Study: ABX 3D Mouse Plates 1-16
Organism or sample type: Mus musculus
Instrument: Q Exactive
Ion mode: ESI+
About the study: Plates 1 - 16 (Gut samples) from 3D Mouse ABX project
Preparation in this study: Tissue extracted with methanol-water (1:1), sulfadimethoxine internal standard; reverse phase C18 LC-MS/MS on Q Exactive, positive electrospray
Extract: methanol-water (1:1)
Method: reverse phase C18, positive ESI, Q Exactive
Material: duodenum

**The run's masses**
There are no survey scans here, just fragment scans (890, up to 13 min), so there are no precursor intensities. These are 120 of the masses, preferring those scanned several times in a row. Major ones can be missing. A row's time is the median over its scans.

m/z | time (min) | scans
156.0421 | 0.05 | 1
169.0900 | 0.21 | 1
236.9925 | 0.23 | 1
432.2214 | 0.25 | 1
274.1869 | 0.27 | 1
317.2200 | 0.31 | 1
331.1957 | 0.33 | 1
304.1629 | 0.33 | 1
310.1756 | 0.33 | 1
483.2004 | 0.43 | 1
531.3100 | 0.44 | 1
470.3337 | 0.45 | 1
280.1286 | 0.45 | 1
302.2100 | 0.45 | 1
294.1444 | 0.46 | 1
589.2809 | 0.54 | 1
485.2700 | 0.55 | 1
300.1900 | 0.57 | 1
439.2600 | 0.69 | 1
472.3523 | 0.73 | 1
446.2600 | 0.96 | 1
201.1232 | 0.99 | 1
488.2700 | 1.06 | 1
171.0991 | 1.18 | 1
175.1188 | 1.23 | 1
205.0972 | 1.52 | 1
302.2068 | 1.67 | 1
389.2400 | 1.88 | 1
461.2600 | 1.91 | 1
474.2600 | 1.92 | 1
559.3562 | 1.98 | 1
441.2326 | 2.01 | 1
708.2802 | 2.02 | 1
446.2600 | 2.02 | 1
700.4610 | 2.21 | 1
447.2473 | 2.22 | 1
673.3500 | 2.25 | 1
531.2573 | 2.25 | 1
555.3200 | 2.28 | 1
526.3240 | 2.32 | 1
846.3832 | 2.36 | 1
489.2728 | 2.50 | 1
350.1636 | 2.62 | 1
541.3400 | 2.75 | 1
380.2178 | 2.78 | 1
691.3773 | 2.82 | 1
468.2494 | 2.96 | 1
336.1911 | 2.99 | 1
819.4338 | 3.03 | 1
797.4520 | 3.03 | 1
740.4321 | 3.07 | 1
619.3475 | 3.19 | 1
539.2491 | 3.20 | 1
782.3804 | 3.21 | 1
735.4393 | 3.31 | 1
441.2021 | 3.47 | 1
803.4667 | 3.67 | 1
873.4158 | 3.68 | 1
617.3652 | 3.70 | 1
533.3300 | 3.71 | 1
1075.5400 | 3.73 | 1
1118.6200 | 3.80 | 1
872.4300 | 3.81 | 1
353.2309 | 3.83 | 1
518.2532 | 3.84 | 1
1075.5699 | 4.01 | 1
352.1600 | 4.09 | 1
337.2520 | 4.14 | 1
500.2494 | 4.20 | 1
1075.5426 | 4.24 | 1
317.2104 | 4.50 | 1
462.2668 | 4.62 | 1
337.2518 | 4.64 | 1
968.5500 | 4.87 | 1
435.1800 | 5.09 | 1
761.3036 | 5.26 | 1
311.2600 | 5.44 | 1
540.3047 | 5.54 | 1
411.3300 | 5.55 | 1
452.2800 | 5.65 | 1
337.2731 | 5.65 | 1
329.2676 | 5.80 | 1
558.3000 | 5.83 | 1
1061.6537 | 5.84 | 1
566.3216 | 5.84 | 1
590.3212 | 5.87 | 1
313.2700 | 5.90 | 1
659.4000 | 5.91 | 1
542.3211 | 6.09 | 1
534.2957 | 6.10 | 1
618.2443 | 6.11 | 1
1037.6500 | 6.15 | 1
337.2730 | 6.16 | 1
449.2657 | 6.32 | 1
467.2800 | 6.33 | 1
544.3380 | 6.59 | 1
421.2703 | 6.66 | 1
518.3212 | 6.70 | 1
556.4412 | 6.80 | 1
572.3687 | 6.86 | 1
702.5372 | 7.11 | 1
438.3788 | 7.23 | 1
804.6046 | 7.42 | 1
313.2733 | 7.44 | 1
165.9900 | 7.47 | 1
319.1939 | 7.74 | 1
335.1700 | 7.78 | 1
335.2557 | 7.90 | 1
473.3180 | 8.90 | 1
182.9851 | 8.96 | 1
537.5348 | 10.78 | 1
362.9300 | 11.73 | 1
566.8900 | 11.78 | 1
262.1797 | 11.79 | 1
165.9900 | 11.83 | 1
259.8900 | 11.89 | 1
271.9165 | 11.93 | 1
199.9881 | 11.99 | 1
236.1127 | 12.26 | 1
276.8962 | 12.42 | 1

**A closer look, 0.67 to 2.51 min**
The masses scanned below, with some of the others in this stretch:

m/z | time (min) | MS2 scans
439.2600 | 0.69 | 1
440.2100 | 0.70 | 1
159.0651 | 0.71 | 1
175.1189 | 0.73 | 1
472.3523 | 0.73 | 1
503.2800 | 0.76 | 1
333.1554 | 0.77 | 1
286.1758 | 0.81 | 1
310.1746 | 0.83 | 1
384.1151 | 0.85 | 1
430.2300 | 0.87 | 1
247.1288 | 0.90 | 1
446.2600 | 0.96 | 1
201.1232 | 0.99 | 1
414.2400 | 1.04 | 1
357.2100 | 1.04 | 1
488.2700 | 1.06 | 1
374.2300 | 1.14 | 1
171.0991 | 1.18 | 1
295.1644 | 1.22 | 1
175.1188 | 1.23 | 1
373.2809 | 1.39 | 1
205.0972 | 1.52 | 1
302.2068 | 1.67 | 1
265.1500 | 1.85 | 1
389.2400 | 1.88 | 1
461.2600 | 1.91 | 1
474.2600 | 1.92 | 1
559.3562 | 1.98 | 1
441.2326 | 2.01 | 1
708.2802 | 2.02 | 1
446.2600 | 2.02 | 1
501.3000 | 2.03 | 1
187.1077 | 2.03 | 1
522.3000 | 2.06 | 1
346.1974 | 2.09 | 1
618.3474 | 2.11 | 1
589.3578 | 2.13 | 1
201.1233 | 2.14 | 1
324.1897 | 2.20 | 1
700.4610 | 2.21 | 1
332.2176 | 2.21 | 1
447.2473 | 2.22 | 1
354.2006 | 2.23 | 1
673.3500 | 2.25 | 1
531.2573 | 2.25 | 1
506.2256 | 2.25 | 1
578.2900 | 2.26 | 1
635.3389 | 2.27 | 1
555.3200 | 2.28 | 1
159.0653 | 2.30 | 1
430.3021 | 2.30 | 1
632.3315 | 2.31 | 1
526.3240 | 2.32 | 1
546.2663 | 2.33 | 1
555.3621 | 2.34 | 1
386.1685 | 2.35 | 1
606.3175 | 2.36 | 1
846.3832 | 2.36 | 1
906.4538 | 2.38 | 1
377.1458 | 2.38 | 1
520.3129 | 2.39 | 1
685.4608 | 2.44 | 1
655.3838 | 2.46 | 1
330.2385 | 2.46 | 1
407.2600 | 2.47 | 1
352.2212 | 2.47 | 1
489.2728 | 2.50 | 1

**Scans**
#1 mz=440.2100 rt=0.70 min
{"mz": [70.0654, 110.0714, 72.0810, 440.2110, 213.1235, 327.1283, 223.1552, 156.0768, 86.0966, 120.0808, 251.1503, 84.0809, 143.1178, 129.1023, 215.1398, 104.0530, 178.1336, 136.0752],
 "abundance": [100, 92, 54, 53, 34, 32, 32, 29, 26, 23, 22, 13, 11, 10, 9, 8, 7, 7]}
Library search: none. Formula: undetermined. Fragments with one fitting formula: 156.0768 C6H10N3O2+, 143.1178 C7H15N2O+, 120.0808 C8H10N+, 110.0714 C5H8N3+, 86.0966 C5H12N+, 84.0809 C5H10N+, 72.0810 C4H10N+, 70.0654 C4H8N+.

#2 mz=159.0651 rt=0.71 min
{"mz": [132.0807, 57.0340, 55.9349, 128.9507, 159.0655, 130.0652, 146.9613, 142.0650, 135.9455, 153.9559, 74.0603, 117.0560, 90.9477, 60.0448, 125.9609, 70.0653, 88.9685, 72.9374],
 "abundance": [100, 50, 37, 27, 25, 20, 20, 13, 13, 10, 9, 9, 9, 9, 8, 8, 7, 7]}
Ion formula probably C7H11O4+. This scan alone may not settle the call.

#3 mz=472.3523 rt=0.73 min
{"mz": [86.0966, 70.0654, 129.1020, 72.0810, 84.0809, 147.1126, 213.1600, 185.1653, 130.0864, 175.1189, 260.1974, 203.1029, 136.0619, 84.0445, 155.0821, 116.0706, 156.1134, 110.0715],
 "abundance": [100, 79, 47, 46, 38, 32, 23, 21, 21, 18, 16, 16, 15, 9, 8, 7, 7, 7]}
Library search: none. Ranked ion formulas (unconfirmed): C28H46N3O3+ 0.15. Fragments with one fitting formula: 156.1134 C7H14N3O+, 155.0821 C7H11N2O2+, 147.1126 C6H15N2O2+, 136.0619 C5H6N5+, 130.0864 C6H12NO2+, 116.0706 C5H10NO2+, 110.0715 C5H8N3+, 86.0966 C5H12N+, 84.0809 C5H10N+, 84.0445 C4H6NO+, 72.0810 C4H10N+, 70.0654 C4H8N+.

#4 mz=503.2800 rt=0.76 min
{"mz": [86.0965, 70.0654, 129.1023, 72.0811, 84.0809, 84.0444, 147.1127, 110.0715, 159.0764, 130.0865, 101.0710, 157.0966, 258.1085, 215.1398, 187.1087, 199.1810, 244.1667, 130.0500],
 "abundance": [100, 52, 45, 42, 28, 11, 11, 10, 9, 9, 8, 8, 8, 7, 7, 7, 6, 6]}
Ion formula C21H39N6O8+; adduct and structure open. This ion alone may not settle the call. (p = 0.90).
Peaks: 70.0654 = C4H8N+; 72.0811 = C4H10N+; 84.0444 = C4H6NO+; 84.0809 = C5H10N+; 86.0965 = C5H12N+; 101.0710 = C4H9N2O+; 110.0715 = C5H8N3+; 130.0500 = C5H8NO3+; 130.0865 = C6H12NO2+; 147.1127 = C6H15N2O2+; 157.0966 = C7H13N2O2+; 159.0764 = C6H11N2O3+; 187.1087 = C8H15N2O3+; 199.1810 = C11H23N2O+; 215.1398 = C10H19N2O3+; 258.1085 = C10H16N3O5+

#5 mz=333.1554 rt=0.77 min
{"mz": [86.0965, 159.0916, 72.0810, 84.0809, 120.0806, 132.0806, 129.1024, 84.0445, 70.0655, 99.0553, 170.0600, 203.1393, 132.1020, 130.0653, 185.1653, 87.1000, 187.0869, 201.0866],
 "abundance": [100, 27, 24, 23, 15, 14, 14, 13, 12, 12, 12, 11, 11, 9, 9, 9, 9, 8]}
[M+H]+ of C16H20N4O4; probably CC(N)C(=O)NC(Cc1c[nH]c2ccccc12)C(=O)NCC(=O)O or a near isomer. (p = 0.72).
Peaks: 70.0655 = C4H8N+; 72.0810 = C4H10N+; 84.0445 = C4H6NO+; 84.0809 = C5H10N+; 86.0965 = C5H12N+; 99.0553 = C4H7N2O+; 120.0806 = C8H10N+; 130.0653 = C9H8N+; 132.0806 = C9H10N+; 132.1020 = C6H14NO2+; 159.0916 = C10H11N2+ (loss of C6H10N2O4); 170.0600 = C11H8NO+ (loss of C5H13N3O3); 187.0869 = C11H11N2O+ (loss of C5H10N2O3); 201.0866 = C8H13N2O4+ (loss of C8H8N2)

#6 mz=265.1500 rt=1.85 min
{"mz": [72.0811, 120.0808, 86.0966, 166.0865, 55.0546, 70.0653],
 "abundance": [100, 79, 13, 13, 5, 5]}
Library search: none. Ranked ion formulas (unconfirmed): C9H21N4O5+ 0.41. Fragments with one fitting formula: 120.0808 C8H10N+, 86.0966 C5H12N+, 72.0811 C4H10N+, 55.0546 C4H7+.

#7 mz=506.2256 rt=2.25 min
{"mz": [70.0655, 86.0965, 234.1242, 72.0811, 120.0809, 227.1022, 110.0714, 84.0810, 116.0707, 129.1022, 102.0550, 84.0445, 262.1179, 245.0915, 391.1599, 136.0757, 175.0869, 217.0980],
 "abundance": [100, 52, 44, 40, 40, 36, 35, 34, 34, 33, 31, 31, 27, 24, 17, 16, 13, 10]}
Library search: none. Formula: undetermined. Fragments with one fitting formula: 136.0757 C8H10NO+, 120.0809 C8H10N+, 116.0707 C5H10NO2+, 110.0714 C5H8N3+, 102.0550 C4H8NO2+, 86.0965 C5H12N+, 84.0810 C5H10N+, 84.0445 C4H6NO+, 72.0811 C4H10N+, 70.0655 C4H8N+.

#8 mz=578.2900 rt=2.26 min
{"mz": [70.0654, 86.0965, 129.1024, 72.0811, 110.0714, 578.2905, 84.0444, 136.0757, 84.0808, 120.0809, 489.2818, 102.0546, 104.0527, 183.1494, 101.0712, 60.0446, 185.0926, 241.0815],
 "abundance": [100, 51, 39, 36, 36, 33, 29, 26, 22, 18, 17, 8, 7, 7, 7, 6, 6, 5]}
C24H41N7NaO8+; most likely C24H41N7O8 as [M+Na]+. No structure assigned. This ion alone may not settle the call. (p = 0.85).
Peaks: 60.0446 = C2H6NO+; 70.0654 = C4H8N+; 72.0811 = C4H10N+; 84.0444 = C4H6NO+; 84.0808 = C5H10N+; 86.0965 = C5H12N+; 101.0712 = C4H9N2O+; 102.0546 = C4H8NO2+; 110.0714 = C5H8N3+; 120.0809 = C8H10N+; 136.0757 = C8H10NO+; 183.1494 = C10H19N2O+; 185.0926 = C8H13N2O3+; 489.2818 = C24H37N6O5+; 578.2905 = C24H41N7NaO8+ precursor

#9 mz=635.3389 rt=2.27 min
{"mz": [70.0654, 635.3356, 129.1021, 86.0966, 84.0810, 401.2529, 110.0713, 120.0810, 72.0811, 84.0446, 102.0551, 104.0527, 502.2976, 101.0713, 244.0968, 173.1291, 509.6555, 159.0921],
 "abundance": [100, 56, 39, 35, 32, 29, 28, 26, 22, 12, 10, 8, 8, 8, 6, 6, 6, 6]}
Ion formula probably C28H48N6NaO9+. This ion alone may not settle the call. (p = 0.65).
Peaks: 70.0654 = C4H8N+; 72.0811 = C4H10N+; 84.0446 = C4H6NO+; 84.0810 = C5H10N+; 86.0966 = C5H12N+; 101.0713 = C4H9N2O+; 102.0551 = C4H8NO2+; 110.0713 = C5H8N3+; 120.0810 = C8H10N+; 159.0921 = C10H11N2+; 173.1291 = C8H17N2O2+; 244.0968 = C14H14NO3+; 502.2976 = C23H45NNaO9+ (loss of C5H3N5); 635.3356 = C28H48N6NaO9+ precursor

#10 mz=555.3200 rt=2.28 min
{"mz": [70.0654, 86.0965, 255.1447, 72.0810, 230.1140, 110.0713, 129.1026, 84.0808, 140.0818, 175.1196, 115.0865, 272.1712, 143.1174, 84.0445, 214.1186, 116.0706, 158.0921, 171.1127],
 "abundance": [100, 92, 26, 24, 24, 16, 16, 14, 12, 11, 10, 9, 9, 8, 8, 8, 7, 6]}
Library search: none. Formula: undetermined. Fragments with one fitting formula: 171.1127 C8H15N2O2+, 158.0921 C6H12N3O2+, 140.0818 C6H10N3O+, 116.0706 C5H10NO2+, 115.0865 C5H11N2O+, 110.0713 C5H8N3+, 86.0965 C5H12N+, 84.0808 C5H10N+, 84.0445 C4H6NO+, 72.0810 C4H10N+, 70.0654 C4H8N+.

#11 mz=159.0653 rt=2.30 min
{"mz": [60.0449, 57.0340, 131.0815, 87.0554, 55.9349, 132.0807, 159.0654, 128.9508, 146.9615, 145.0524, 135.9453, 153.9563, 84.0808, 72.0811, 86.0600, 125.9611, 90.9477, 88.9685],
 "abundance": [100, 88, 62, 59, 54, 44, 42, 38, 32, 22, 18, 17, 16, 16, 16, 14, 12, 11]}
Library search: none. Formula: undetermined. Fragments with one fitting formula: 87.0554 C3H7N2O+, 86.0600 C4H8NO+, 57.0340 C3H5O+.

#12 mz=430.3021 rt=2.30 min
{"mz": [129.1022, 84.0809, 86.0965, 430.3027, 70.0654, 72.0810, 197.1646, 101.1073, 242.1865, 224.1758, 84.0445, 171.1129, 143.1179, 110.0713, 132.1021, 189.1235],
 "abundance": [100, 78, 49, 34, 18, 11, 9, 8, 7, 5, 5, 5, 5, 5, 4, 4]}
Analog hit: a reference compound | CC(C)CC(N)C(=O)NC(CO)C(=O)NC(CCCCN)C(=O)NC(CC(C)C)C(N)=O | [M+H]+ | delta -29.0265 | -CH3N. Likely C20H39N5O5, observed as [M+H]+. Treat the relationship as a lead only.
Peaks: 72.0810 = C4H10N+; 84.0809 = C5H10N+; 86.0965 = C5H12N+; 101.1073 = C5H13N2+; 171.1129 = C8H15N2O2+; 197.1646 = C11H21N2O+; 224.1758 = C12H22N3O+; 430.3027 = C20H40N5O5+ precursor

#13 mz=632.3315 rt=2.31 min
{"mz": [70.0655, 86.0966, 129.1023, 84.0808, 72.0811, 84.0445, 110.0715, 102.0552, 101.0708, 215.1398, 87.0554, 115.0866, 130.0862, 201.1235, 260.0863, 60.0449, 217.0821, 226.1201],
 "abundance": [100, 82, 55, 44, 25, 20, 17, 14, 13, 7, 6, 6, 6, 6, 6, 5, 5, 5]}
Ion formula probably C27H47N6O11+. The selected precursor is its M+1 isotope peak. (p = 0.52)

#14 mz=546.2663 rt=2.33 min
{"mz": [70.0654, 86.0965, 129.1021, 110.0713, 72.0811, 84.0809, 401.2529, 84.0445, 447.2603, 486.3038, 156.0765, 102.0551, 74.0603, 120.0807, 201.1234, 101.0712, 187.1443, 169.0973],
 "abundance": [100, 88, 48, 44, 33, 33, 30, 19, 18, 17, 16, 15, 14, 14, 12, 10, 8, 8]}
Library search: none. Formula: undetermined. Fragments with one fitting formula: 169.0973 C8H13N2O2+, 156.0765 C6H10N3O2+, 120.0807 C8H10N+, 110.0713 C5H8N3+, 102.0551 C4H8NO2+, 101.0712 C4H9N2O+, 86.0965 C5H12N+, 84.0809 C5H10N+, 84.0445 C4H6NO+, 74.0603 C3H8NO+, 72.0811 C4H10N+, 70.0654 C4H8N+.

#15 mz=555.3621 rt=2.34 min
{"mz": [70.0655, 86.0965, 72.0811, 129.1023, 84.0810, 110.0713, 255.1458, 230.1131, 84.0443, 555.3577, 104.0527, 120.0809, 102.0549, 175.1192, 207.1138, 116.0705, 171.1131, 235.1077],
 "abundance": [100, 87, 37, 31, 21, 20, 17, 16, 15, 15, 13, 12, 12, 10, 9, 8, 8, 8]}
Ion formula probably C25H47N8O6+. (p = 0.68).
Peaks: 70.0655 = C4H8N+; 72.0811 = C4H10N+; 84.0443 = C4H6NO+; 84.0810 = C5H10N+; 86.0965 = C5H12N+; 102.0549 = C4H8NO2+; 110.0713 = C5H8N3+; 116.0705 = C5H10NO2+; 120.0809 = C8H10N+; 171.1131 = C8H15N2O2+; 175.1192 = C6H15N4O2+; 207.1138 = C11H15N2O2+; 230.1131 = C9H16N3O4+; 235.1077 = C12H15N2O3+; 255.1458 = C11H19N4O3+; 555.3577 = C25H47N8O6+ precursor

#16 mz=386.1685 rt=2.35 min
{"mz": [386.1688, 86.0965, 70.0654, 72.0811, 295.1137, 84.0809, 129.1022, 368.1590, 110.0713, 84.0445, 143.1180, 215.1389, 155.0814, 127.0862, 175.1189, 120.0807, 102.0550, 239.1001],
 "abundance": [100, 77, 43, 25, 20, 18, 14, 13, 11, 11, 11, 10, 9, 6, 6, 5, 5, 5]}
[M+Na]+ of C18H25N3O5; a weak lead is Thr-Pro-Phe, CC(O)C(N)C(=O)N1CCCC1C(=O)NC(Cc1ccccc1)C(=O)O or something close to it. This ion alone may not settle the call. (p = 0.61).
Peaks: 70.0654 = C4H8N+; 72.0811 = C4H10N+; 84.0445 = C4H6NO+; 84.0809 = C5H10N+; 86.0965 = C5H12N+; 102.0550 = C4H8NO2+; 110.0713 = C5H8N3+; 120.0807 = C8H10N+; 127.0862 = C6H11N2O+; 143.1180 = C7H15N2O+; 155.0814 = C7H11N2O2+; 215.1389 = C10H19N2O3+ (loss of C8H6NNaO2); 239.1001 = C9H16N2NaO4+ (loss of C9H9NO); 295.1137 = C11H18N3NaO5+•; 368.1590 = C18H23N3NaO4+ (loss of H2O); 386.1688 = C18H25N3NaO5+ precursor

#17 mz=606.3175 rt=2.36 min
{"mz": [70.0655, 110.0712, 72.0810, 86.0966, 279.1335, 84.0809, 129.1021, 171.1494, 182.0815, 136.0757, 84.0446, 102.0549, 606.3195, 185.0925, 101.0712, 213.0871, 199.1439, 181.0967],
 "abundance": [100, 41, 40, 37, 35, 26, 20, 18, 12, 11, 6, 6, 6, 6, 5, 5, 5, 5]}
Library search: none. Ranked ion formulas (unconfirmed): C34H44N3O7+ 0.13. Fragments with one fitting formula: 171.1494 C9H19N2O+, 136.0757 C8H10NO+, 110.0712 C5H8N3+, 102.0549 C4H8NO2+, 101.0712 C4H9N2O+, 86.0966 C5H12N+, 84.0809 C5H10N+, 84.0446 C4H6NO+, 72.0810 C4H10N+, 70.0655 C4H8N+.

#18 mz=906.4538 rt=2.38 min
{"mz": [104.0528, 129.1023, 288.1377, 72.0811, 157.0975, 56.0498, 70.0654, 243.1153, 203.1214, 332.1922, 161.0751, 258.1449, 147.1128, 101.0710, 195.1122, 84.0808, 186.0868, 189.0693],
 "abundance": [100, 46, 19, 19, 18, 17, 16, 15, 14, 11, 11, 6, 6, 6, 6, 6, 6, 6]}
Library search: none. Formula: undetermined. Fragments with one fitting formula: 157.0975 C7H13N2O2+, 147.1128 C6H15N2O2+, 101.0710 C4H9N2O+, 84.0808 C5H10N+, 72.0811 C4H10N+, 70.0654 C4H8N+, 56.0498 C3H6N+.

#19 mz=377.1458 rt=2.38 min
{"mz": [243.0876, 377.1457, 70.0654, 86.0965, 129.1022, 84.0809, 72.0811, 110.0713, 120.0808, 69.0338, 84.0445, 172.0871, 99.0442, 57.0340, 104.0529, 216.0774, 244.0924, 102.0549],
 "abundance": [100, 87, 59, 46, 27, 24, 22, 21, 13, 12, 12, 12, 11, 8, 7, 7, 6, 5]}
[M+H]+ of C17H20N4O6, probably Riboflavin, Cc1cc2nc3c(=O)[nH]c(=O)nc-3n(CC(O)C(O)C(O)CO)c2cc1C. (p = 0.88). Likely class: Pteridines and derivatives.
Peaks: 57.0340 = C3H5O+; 69.0338 = C4H5O+; 70.0654 = C4H8N+; 72.0811 = C4H10N+; 84.0445 = C4H6NO+; 84.0809 = C5H10N+; 86.0965 = C5H12N+; 99.0442 = C5H7O2+; 102.0549 = C4H8NO2+; 110.0713 = C5H8N3+; 120.0808 = C8H10N+; 172.0871 = C10H10N3+; 216.0774 = C11H10N3O2+ (loss of C6H11NO4); 243.0876 = C12H11N4O2+ from *n1c2nc(=O)[nH]c(=O)c-2nc2cc(C)c(C)cc21; 377.1457 = C17H21N4O6+ precursor
Ranked candidates for C17H20N4O6 [M+H]+: Riboflavin, Cc1cc2nc3c(=O)[nH]c(=O)nc-3n(CC(O)C(O)C(O)CO)c2cc1C, p=0.88; other, p=0.12

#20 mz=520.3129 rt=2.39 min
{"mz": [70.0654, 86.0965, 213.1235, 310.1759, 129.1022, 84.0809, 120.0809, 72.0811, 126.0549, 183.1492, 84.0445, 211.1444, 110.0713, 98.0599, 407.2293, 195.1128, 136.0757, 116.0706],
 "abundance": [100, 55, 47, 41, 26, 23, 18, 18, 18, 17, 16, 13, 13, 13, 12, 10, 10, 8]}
C26H42N5O6+; most likely C26H41N5O6 as [M+H]+. No structure assigned. (p = 0.99). Likely class: Polypeptides.
Peaks: 70.0654 = C4H8N+; 72.0811 = C4H10N+; 84.0445 = C4H6NO+; 84.0809 = C5H10N+; 86.0965 = C5H12N+; 98.0599 = C5H8NO+; 110.0713 = C5H8N3+; 116.0706 = C5H10NO2+; 120.0809 = C8H10N+; 126.0549 = C6H8NO2+; 136.0757 = C8H10NO+; 183.1492 = C10H19N2O+; 195.1128 = C10H15N2O2+; 211.1444 = C11H19N2O2+; 213.1235 = C10H17N2O3+; 310.1759 = C15H24N3O4+; 407.2293 = C20H31N4O5+ (loss of C6H11NO)
Ranked candidates for C26H41N5O6 [M+H]+: CCC(C)C(N)C(=O)N1CCCC1C(=O)N1CCCC1C(=O)N1CCCC1C(=O)N1CCCC1C(=O)O (in silico), p=0.13; CC(C)CC(N)C(=O)N1CCCC1C(=O)N1CCCC1C(=O)N1CCCC1C(=O)N1CCCC1C(=O)O (in silico), p=0.07; other, p=0.80

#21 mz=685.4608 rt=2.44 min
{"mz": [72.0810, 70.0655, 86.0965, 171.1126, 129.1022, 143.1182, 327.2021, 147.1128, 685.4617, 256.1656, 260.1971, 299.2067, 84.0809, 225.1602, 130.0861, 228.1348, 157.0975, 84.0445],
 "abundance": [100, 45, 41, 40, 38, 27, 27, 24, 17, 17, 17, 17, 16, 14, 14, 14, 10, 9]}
C32H61N8O8+; most likely C32H60N8O8 as [M+H]+. No structure assigned. (p = 0.82).
Peaks: 70.0655 = C4H8N+; 72.0810 = C4H10N+; 84.0445 = C4H6NO+; 84.0809 = C5H10N+; 86.0965 = C5H12N+; 130.0861 = C6H12NO2+; 143.1182 = C7H15N2O+; 147.1128 = C6H15N2O2+; 157.0975 = C7H13N2O2+; 171.1126 = C8H15N2O2+; 225.1602 = C12H21N2O2+; 228.1348 = C10H18N3O3+; 256.1656 = C12H22N3O3+; 260.1971 = C12H26N3O3+; 685.4617 = C32H61N8O8+ precursor

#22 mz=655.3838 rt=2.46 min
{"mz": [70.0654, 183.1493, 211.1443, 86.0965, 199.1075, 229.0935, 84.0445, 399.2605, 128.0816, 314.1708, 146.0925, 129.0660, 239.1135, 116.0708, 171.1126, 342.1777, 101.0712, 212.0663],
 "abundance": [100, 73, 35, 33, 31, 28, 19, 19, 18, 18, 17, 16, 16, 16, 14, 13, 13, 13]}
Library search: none. Formula: undetermined. Fragments with one fitting formula: 171.1126 C8H15N2O2+, 146.0925 C5H12N3O2+, 129.0660 C5H9N2O2+, 128.0816 C5H10N3O+, 116.0708 C5H10NO2+, 101.0712 C4H9N2O+, 86.0965 C5H12N+, 84.0445 C4H6NO+, 70.0654 C4H8N+.

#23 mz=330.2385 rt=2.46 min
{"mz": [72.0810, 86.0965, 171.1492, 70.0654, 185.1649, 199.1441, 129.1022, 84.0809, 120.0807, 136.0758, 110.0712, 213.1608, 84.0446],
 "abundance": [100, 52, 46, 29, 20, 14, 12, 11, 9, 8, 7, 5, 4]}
C16H32N3O4+; most likely C16H31N3O4 as [M+H]+. No structure assigned. (p = 1.00).
Peaks: 70.0654 = C4H8N+; 72.0810 = C4H10N+; 84.0446 = C4H6NO+; 84.0809 = C5H10N+; 86.0965 = C5H12N+; 110.0712 = C5H8N3+; 120.0807 = C8H10N+; 136.0758 = C8H10NO+; 171.1492 = C9H19N2O+ (loss of C7H13NO3); 185.1649 = C10H21N2O+ (loss of C6H11NO3); 199.1441 = C10H19N2O2+ (loss of C6H13NO2)
Ranked candidates for C16H31N3O4 [M+H]+: Val-Val-Ile, CCC(C)C(NC(=O)C(NC(=O)C(N)C(C)C)C(C)C)C(=O)O, p=0.11; other, p=0.89

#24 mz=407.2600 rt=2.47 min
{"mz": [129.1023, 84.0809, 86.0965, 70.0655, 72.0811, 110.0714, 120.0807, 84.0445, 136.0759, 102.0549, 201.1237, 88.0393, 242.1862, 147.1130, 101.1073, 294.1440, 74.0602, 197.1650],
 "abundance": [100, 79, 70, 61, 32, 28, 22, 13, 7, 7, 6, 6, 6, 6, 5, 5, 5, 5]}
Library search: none. Formula: undetermined. Fragments with one fitting formula: 147.1130 C6H15N2O2+, 136.0759 C8H10NO+, 120.0807 C8H10N+, 110.0714 C5H8N3+, 102.0549 C4H8NO2+, 101.1073 C5H13N2+, 88.0393 C3H6NO2+, 86.0965 C5H12N+, 84.0809 C5H10N+, 84.0445 C4H6NO+, 74.0602 C3H8NO+, 72.0811 C4H10N+, 70.0655 C4H8N+.

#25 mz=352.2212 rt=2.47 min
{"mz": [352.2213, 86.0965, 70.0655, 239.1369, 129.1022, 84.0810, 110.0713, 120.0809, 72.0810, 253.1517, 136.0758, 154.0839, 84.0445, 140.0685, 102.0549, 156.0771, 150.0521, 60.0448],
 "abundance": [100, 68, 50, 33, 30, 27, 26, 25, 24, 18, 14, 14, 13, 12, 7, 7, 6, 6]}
Appears at about the same time as scan 23, and together they fit one molecule, C16H31N3O4, as [M+H]+ there and [M+Na]+ here. So this ion is probably C16H31N3NaO4+.
Peaks: 60.0448 = C2H6NO+; 70.0655 = C4H8N+; 72.0810 = C4H10N+; 84.0445 = C4H6NO+; 84.0810 = C5H10N+; 86.0965 = C5H12N+; 102.0549 = C4H8NO2+; 110.0713 = C5H8N3+; 120.0809 = C8H10N+; 136.0758 = C8H10NO+; 140.0685 = C5H11NNaO2+; 150.0521 = C6H9NNaO2+; 154.0839 = C6H13NNaO2+ (loss of C10H18N2O2); 156.0771 = C6H10N3O2+ (loss of C10H21NaO2); 239.1369 = C10H20N2NaO3+ (loss of C6H11NO); 253.1517 = C11H22N2NaO3+ (loss of C5H9NO); 352.2213 = C16H31N3NaO4+ precursor
Ranked candidates for C16H31N3O4 [M+Na]+: Val-Val-Ile, CCC(C)C(NC(=O)C(NC(=O)C(N)C(C)C)C(C)C)C(=O)O, p=0.10; Val-Val-Leu, CC(C)CC(NC(=O)C(NC(=O)C(N)C(C)C)C(C)C)C(=O)O, p=0.03; other, p=0.87

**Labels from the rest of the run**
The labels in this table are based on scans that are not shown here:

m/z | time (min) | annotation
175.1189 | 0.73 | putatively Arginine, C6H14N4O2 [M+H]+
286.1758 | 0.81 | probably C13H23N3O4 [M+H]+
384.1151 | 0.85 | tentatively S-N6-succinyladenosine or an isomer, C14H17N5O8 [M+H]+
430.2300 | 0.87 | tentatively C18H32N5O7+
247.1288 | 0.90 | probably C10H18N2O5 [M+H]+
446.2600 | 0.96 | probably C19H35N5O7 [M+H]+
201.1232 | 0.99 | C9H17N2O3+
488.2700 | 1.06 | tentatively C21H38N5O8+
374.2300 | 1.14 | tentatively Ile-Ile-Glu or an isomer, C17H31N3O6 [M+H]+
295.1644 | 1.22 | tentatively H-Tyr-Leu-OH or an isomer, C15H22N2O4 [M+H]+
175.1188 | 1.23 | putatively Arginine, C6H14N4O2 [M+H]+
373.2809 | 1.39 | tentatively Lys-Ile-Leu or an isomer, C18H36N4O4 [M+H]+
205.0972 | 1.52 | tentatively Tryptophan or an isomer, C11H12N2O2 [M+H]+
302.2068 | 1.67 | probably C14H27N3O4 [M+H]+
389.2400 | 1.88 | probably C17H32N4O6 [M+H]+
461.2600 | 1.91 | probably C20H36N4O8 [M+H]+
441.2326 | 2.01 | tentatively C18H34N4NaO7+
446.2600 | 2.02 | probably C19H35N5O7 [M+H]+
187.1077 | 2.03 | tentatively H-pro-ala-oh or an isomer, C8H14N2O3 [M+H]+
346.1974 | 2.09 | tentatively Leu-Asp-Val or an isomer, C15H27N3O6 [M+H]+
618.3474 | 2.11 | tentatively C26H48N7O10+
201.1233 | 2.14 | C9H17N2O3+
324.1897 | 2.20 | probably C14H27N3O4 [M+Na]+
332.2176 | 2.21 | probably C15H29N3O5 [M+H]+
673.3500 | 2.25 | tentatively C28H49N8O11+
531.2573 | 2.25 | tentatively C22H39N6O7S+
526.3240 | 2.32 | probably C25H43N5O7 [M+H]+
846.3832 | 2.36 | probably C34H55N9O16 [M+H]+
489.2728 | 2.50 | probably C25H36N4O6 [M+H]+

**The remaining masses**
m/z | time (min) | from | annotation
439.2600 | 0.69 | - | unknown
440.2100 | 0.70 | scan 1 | unknown
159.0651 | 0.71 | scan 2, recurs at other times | tentatively C7H11O4+ (perhaps background, or a peak's tail)
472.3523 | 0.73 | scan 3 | unknown
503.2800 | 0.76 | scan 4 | probably C21H39N6O8+
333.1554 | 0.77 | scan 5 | likely CC(N)C(=O)NC(Cc1c[nH]c2ccccc12)C(=O)NCC(=O)O or an isomer, C16H20N4O4 [M+H]+
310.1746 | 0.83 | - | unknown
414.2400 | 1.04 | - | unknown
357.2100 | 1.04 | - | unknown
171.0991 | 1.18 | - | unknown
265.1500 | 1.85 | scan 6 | unknown
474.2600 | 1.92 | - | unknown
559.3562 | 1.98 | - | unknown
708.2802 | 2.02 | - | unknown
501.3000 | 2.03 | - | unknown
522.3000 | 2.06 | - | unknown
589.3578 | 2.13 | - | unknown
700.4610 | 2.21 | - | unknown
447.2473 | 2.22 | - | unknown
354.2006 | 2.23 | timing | probably [M+Na]+ of the molecule that gives 332.2176 (C15H29N3O5)
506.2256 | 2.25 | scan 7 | unknown
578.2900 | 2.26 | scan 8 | probably C24H41N7O8 [M+Na]+
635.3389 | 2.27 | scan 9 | tentatively C28H48N6NaO9+
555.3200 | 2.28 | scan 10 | unknown
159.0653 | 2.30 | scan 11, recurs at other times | unknown (perhaps background, or a peak's tail)
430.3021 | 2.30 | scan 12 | probably C20H39N5O5 [M+H]+
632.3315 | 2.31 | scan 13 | perhaps an isotope peak of C27H47N6O11+
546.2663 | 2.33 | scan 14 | unknown
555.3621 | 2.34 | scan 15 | tentatively C25H47N8O6+
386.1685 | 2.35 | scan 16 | tentatively Thr-Pro-Phe or an isomer, C18H25N3O5 [M+Na]+
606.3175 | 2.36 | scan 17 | unknown
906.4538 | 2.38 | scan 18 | unknown
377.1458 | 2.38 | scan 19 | likely Riboflavin, C17H20N4O6 [M+H]+
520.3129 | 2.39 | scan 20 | probably C26H41N5O6 [M+H]+
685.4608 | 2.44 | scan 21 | probably C32H60N8O8 [M+H]+
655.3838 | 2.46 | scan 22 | unknown
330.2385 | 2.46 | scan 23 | probably C16H31N3O4 [M+H]+
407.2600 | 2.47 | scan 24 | unknown
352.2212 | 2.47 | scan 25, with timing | probably [M+Na]+ of the molecule that gives 330.2385 (C16H31N3O4)

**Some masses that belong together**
- At 2.21 min, 2 masses probably come from one molecule, C15H29N3O5: 332.2176 [M+H]+ and 354.2006 [M+Na]+.
- At 2.46 min, 2 masses probably come from one molecule, C16H31N3O4: 330.2385 [M+H]+ and 352.2212 [M+Na]+.